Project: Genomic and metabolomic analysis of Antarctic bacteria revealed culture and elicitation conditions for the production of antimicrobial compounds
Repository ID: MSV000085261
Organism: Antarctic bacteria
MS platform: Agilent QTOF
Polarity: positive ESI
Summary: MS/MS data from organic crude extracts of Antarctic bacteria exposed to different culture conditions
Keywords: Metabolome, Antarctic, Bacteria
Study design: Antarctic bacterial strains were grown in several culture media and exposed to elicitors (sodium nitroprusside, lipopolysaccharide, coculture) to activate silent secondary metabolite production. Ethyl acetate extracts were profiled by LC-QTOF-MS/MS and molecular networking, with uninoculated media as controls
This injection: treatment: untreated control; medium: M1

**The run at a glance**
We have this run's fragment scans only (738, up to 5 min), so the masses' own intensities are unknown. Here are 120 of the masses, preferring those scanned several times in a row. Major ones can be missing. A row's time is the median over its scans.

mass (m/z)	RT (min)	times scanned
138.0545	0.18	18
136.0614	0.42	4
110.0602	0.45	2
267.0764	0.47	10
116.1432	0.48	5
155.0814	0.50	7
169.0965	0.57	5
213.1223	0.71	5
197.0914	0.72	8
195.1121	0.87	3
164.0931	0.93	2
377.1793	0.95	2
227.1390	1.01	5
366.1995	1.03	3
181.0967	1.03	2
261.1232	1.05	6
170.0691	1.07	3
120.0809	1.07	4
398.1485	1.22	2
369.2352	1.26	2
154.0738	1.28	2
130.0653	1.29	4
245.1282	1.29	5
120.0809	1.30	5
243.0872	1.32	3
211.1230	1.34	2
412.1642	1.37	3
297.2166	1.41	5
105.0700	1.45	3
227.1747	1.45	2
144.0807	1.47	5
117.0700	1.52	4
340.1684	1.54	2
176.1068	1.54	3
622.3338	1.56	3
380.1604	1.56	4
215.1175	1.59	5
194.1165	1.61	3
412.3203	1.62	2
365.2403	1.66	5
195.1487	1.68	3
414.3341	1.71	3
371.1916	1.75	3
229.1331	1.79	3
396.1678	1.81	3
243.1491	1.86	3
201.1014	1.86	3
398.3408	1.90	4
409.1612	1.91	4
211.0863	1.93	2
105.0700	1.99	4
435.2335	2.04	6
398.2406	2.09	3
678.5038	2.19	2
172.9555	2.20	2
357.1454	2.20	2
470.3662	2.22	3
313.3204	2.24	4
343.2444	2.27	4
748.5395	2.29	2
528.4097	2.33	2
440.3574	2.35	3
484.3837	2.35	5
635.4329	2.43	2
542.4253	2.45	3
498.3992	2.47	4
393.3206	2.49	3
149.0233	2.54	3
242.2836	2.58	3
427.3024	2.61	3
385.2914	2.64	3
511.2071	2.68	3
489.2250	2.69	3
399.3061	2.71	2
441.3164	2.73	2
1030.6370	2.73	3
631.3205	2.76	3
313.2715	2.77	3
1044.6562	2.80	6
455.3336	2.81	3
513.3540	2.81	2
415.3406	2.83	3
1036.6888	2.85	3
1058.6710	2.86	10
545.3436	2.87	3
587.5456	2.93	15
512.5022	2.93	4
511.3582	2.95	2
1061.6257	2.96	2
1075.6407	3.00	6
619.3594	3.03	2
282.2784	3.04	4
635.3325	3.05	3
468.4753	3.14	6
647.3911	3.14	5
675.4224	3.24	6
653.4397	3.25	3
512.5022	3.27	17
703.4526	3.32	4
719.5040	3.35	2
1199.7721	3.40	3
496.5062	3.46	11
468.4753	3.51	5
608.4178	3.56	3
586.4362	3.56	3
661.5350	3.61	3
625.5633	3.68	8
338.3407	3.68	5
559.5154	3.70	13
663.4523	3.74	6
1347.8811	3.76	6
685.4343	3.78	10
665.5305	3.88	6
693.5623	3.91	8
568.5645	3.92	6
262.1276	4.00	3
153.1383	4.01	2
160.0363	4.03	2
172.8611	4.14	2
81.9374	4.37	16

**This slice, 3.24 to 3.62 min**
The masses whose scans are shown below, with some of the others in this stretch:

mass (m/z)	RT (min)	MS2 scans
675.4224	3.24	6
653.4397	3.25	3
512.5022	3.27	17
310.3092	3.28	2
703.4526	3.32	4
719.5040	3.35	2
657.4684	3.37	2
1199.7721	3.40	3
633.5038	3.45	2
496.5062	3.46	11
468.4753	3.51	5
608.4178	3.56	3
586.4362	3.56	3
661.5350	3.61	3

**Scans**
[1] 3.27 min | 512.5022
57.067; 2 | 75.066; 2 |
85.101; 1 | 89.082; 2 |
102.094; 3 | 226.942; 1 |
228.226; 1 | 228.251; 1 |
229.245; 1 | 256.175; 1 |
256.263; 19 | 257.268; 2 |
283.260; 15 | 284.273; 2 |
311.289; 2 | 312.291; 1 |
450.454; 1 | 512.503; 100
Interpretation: Composition C32H66NO3+; not identified further. (p = 1.00).
Peaks:
512.503 precursor
312.291 C19H38NO2+
283.260 C18H35O2+
256.263 C16H34NO+
85.101 C6H13+

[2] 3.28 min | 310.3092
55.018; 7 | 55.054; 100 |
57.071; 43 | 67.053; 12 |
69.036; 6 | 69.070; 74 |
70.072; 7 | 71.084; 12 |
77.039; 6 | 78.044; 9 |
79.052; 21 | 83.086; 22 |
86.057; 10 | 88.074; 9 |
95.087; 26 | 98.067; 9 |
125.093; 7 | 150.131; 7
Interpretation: Composition C20H40NO+; not identified further. (p = 0.98).
Peaks:
88.074 C4H10NO+
83.086 C6H11+
77.039 C6H5+
69.070 C5H9+
67.053 C5H7+
57.071 C4H9+
55.054 C4H7+
55.018 C3H3O+

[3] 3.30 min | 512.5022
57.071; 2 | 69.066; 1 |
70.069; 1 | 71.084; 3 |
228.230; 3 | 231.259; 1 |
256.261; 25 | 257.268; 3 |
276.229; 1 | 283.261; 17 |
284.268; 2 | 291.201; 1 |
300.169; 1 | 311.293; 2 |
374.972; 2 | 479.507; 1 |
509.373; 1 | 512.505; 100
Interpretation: Composition C32H66NO3+; not identified further. (p = 0.99).
Peaks:
512.505 precursor
311.293 C20H39O2+
283.261 C18H35O2+
256.261 C16H34NO+
228.230 C14H30NO+
71.084 C5H11+

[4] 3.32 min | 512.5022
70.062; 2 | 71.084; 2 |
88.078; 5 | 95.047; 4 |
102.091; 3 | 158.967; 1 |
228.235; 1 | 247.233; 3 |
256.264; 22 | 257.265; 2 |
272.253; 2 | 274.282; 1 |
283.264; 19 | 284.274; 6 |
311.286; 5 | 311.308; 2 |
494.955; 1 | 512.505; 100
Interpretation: Tentative composition C32H66NO3+. This scan alone may not settle the call. (p = 0.79).
Peaks:
512.505 precursor
283.264 C18H35O2+
256.264 C16H34NO+
102.091 C5H12NO+
95.047 C6H7O+
71.084 C5H11+

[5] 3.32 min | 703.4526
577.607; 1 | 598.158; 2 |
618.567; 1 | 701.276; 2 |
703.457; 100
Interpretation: Tentative composition C42H64NaO7+. This scan alone may not settle the call.

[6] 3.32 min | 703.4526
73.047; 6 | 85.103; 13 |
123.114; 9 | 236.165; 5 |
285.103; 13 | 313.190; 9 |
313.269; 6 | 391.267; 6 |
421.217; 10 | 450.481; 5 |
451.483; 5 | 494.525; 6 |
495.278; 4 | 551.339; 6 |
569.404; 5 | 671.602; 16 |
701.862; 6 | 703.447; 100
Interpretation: Tentative composition C42H64NaO7+. This scan alone may not settle the call.

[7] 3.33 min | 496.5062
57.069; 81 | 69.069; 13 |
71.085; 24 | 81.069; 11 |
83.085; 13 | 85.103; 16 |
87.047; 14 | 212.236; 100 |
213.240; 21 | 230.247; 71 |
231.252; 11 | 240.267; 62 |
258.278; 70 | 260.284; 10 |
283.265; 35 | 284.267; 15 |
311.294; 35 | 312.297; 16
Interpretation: Tentative composition C32H66NO2+. (p = 0.64).
Peaks:
311.294 C20H39O2+
283.265 C18H35O2+
258.278 C16H36NO+
240.267 C16H34N+
230.247 C14H32NO+
212.236 C14H30N+
83.085 C6H11+
81.069 C6H9+
71.085 C5H11+
69.069 C5H9+
57.069 C4H9+

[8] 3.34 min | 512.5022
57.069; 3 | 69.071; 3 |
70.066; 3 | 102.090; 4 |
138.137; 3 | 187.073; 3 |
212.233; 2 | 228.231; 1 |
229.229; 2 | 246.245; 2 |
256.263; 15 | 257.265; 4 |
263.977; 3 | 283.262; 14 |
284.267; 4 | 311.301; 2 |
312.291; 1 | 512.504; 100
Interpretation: Composition C32H66NO3+; not identified further. (p = 0.94).
Peaks:
512.504 precursor
312.291 C19H38NO2+
283.262 C18H35O2+
256.263 C16H34NO+
228.231 C14H30NO+
102.090 C5H12NO+
70.066 C4H8N+
57.069 C4H9+

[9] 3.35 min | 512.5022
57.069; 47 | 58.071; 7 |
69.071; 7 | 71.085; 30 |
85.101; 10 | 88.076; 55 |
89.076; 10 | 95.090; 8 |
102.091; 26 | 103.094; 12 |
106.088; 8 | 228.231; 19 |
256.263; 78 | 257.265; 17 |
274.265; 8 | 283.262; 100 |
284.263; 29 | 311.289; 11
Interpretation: Composition C32H66NO3+; not identified further. (p = 0.99).
Peaks:
283.262 C18H35O2+
256.263 C16H34NO+
228.231 C14H30NO+
85.101 C6H13+
71.085 C5H11+
69.071 C5H9+
57.069 C4H9+

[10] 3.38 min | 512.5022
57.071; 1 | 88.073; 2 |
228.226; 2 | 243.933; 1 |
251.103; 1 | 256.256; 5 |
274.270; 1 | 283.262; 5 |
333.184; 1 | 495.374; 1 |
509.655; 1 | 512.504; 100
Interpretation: Tentative composition C32H66NO3+. This scan alone may not settle the call.

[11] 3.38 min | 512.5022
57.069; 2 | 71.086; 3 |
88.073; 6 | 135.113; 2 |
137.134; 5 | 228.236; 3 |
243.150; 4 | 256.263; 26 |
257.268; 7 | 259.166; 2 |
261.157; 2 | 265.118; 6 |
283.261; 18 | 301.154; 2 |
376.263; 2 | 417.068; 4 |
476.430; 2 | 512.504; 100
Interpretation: Tentative composition C32H66NO3+. (p = 0.85).
Peaks:
512.504 precursor
283.261 C18H35O2+
256.263 C16H34NO+
71.086 C5H11+
57.069 C4H9+

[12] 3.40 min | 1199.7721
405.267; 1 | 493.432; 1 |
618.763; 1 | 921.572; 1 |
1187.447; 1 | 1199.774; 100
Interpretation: Tentative composition C73H108NaO12+. This scan alone may not settle the call.

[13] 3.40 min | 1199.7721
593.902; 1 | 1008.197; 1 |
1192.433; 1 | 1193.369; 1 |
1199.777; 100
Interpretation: Tentative composition C73H108NaO12+. This scan alone may not settle the call.

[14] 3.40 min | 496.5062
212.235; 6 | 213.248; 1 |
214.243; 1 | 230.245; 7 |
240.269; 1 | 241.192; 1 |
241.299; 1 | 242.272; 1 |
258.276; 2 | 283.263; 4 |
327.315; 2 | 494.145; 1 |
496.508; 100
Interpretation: Likely formula C32H65NO2 ([M+H]+, ion C32H66NO2+). This scan alone may not settle the call. (p = 0.81).
Peaks:
496.508 precursor
283.263 C18H35O2+
258.276 C16H36NO+
240.269 C16H34N+
230.245 C14H32NO+
212.235 C14H30N+

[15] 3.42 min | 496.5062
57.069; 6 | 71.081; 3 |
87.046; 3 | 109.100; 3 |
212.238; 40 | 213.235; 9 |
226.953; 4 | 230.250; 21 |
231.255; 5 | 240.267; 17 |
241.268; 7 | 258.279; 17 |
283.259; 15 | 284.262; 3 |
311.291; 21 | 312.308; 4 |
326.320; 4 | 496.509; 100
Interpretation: Likely formula C32H65NO2 ([M+H]+, ion C32H66NO2+). (p = 0.84). Likely class: Fatty Acyls.
Peaks:
496.509 precursor
311.291 C20H39O2+
283.259 C18H35O2+
258.279 C16H36NO+
240.267 C16H34N+
212.238 C14H30N+
109.100 C8H13+
57.069 C4H9+

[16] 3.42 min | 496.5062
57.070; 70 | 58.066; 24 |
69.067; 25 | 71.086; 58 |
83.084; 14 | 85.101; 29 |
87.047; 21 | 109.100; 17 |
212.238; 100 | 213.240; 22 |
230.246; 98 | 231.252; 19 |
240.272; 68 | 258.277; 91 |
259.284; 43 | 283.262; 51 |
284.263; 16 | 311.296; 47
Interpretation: Tentative composition C32H66NO2+. (p = 0.51).
Peaks:
311.296 C20H39O2+
283.262 C18H35O2+
258.277 C16H36NO+
230.246 C14H32NO+
212.238 C14H30N+
109.100 C8H13+
85.101 C6H13+
83.084 C6H11+
71.086 C5H11+
58.066 C3H8N+
57.070 C4H9+

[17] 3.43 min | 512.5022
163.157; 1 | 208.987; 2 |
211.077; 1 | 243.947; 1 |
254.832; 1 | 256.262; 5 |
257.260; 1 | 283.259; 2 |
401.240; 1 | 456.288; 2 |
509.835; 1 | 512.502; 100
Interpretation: Tentative composition C32H66NO3+.

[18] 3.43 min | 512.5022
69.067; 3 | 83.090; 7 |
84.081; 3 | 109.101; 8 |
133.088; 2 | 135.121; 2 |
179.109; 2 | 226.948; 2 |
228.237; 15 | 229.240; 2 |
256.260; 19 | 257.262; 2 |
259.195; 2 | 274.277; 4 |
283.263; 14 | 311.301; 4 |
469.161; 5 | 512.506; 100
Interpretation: Tentative composition C32H66NO3+. This scan alone may not settle the call.

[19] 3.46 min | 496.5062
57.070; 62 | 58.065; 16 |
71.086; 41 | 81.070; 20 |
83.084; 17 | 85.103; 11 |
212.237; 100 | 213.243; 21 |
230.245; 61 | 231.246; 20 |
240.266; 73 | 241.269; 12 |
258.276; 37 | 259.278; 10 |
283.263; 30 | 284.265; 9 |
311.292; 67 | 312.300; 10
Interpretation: Likely formula C32H65NO2 ([M+H]+, ion C32H66NO2+). This scan alone may not settle the call. (p = 0.81).
Peaks:
311.292 C20H39O2+
283.263 C18H35O2+
258.276 C16H36NO+
240.266 C16H34N+
230.245 C14H32NO+
212.237 C14H30N+
83.084 C6H11+
81.070 C6H9+
71.086 C5H11+
58.065 C3H8N+
57.070 C4H9+

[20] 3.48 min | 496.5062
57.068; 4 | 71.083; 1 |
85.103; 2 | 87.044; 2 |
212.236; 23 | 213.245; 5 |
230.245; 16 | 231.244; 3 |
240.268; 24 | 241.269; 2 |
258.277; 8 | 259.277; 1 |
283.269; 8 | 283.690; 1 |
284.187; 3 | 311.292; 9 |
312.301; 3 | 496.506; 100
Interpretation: Likely formula C32H65NO2 ([M+H]+, ion C32H66NO2+). (p = 0.84). Likely class: Fatty Acyls.
Peaks:
496.506 precursor
311.292 C20H39O2+
258.277 C16H36NO+
240.268 C16H34N+
230.245 C14H32NO+
212.236 C14H30N+
87.044 C4H7O2+
85.103 C6H13+
57.068 C4H9+

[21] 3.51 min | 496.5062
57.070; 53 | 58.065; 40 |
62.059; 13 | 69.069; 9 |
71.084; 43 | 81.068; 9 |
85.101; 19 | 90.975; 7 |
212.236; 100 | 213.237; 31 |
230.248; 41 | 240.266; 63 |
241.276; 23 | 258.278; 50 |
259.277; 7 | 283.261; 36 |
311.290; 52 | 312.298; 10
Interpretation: Likely formula C32H65NO2 ([M+H]+, ion C32H66NO2+). (p = 0.81). Likely class: Fatty Acyls. This scan alone may not settle the call.
Peaks:
283.261 C18H35O2+
258.278 C16H36NO+
240.266 C16H34N+
230.248 C14H32NO+
212.236 C14H30N+
85.101 C6H13+
81.068 C6H9+
71.084 C5H11+
69.069 C5H9+
62.059 C2H8NO+
58.065 C3H8N+
57.070 C4H9+

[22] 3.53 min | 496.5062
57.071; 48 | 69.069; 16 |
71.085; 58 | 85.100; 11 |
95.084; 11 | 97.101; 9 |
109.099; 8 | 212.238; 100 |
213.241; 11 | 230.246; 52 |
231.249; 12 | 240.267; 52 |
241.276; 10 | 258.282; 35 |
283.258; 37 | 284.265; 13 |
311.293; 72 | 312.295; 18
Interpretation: Likely formula C32H65NO2 ([M+H]+, ion C32H66NO2+). This scan alone may not settle the call. (p = 0.81).
Peaks:
311.293 C20H39O2+
240.267 C16H34N+
230.246 C14H32NO+
212.238 C14H30N+
97.101 C7H13+
95.084 C7H11+
85.100 C6H13+
71.085 C5H11+
69.069 C5H9+
57.071 C4H9+

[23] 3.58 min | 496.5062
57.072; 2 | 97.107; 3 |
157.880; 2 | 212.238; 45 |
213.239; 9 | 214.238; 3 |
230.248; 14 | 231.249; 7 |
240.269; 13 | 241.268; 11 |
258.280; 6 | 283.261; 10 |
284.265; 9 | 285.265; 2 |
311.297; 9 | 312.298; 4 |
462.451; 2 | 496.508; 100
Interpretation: Tentative composition C32H66NO2+. This scan alone may not settle the call. (p = 0.80).
Peaks:
496.508 precursor
311.297 C20H39O2+
283.261 C18H35O2+
258.280 C16H36NO+
240.269 C16H34N+
230.248 C14H32NO+
212.238 C14H30N+

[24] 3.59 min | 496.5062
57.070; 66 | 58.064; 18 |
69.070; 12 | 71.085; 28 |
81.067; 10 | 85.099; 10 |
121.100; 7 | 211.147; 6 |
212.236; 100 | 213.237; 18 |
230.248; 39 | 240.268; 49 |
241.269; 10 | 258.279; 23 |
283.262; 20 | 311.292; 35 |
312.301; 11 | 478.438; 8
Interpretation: Tentative composition C32H66NO2+. (p = 0.64).
Peaks:
311.292 C20H39O2+
283.262 C18H35O2+
258.279 C16H36NO+
240.268 C16H34N+
230.248 C14H32NO+
212.236 C14H30N+
121.100 C9H13+
71.085 C5H11+
69.070 C5H9+
58.064 C3H8N+
57.070 C4H9+

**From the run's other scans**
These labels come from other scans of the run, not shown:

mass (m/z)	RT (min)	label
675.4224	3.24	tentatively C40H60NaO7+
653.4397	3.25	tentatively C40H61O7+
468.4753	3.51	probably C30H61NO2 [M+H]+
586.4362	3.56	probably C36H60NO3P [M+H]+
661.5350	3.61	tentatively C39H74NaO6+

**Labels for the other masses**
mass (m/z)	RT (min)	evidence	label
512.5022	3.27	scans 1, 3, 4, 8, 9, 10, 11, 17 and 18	C32H66NO3+
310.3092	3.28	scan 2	C20H40NO+
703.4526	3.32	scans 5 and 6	tentatively C42H64NaO7+
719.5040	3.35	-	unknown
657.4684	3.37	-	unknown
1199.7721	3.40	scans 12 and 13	tentatively C73H108NaO12+
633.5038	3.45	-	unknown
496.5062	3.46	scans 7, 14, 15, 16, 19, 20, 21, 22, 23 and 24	probably C32H65NO2 [M+H]+
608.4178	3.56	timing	probably [M+Na]+ of the molecule that gives 586.4362 (C36H60NO3P)

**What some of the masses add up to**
- At 3.56 min, 2 masses probably come from one molecule, C36H60NO3P: 586.4362 [M+H]+ and 608.4178 [M+Na]+.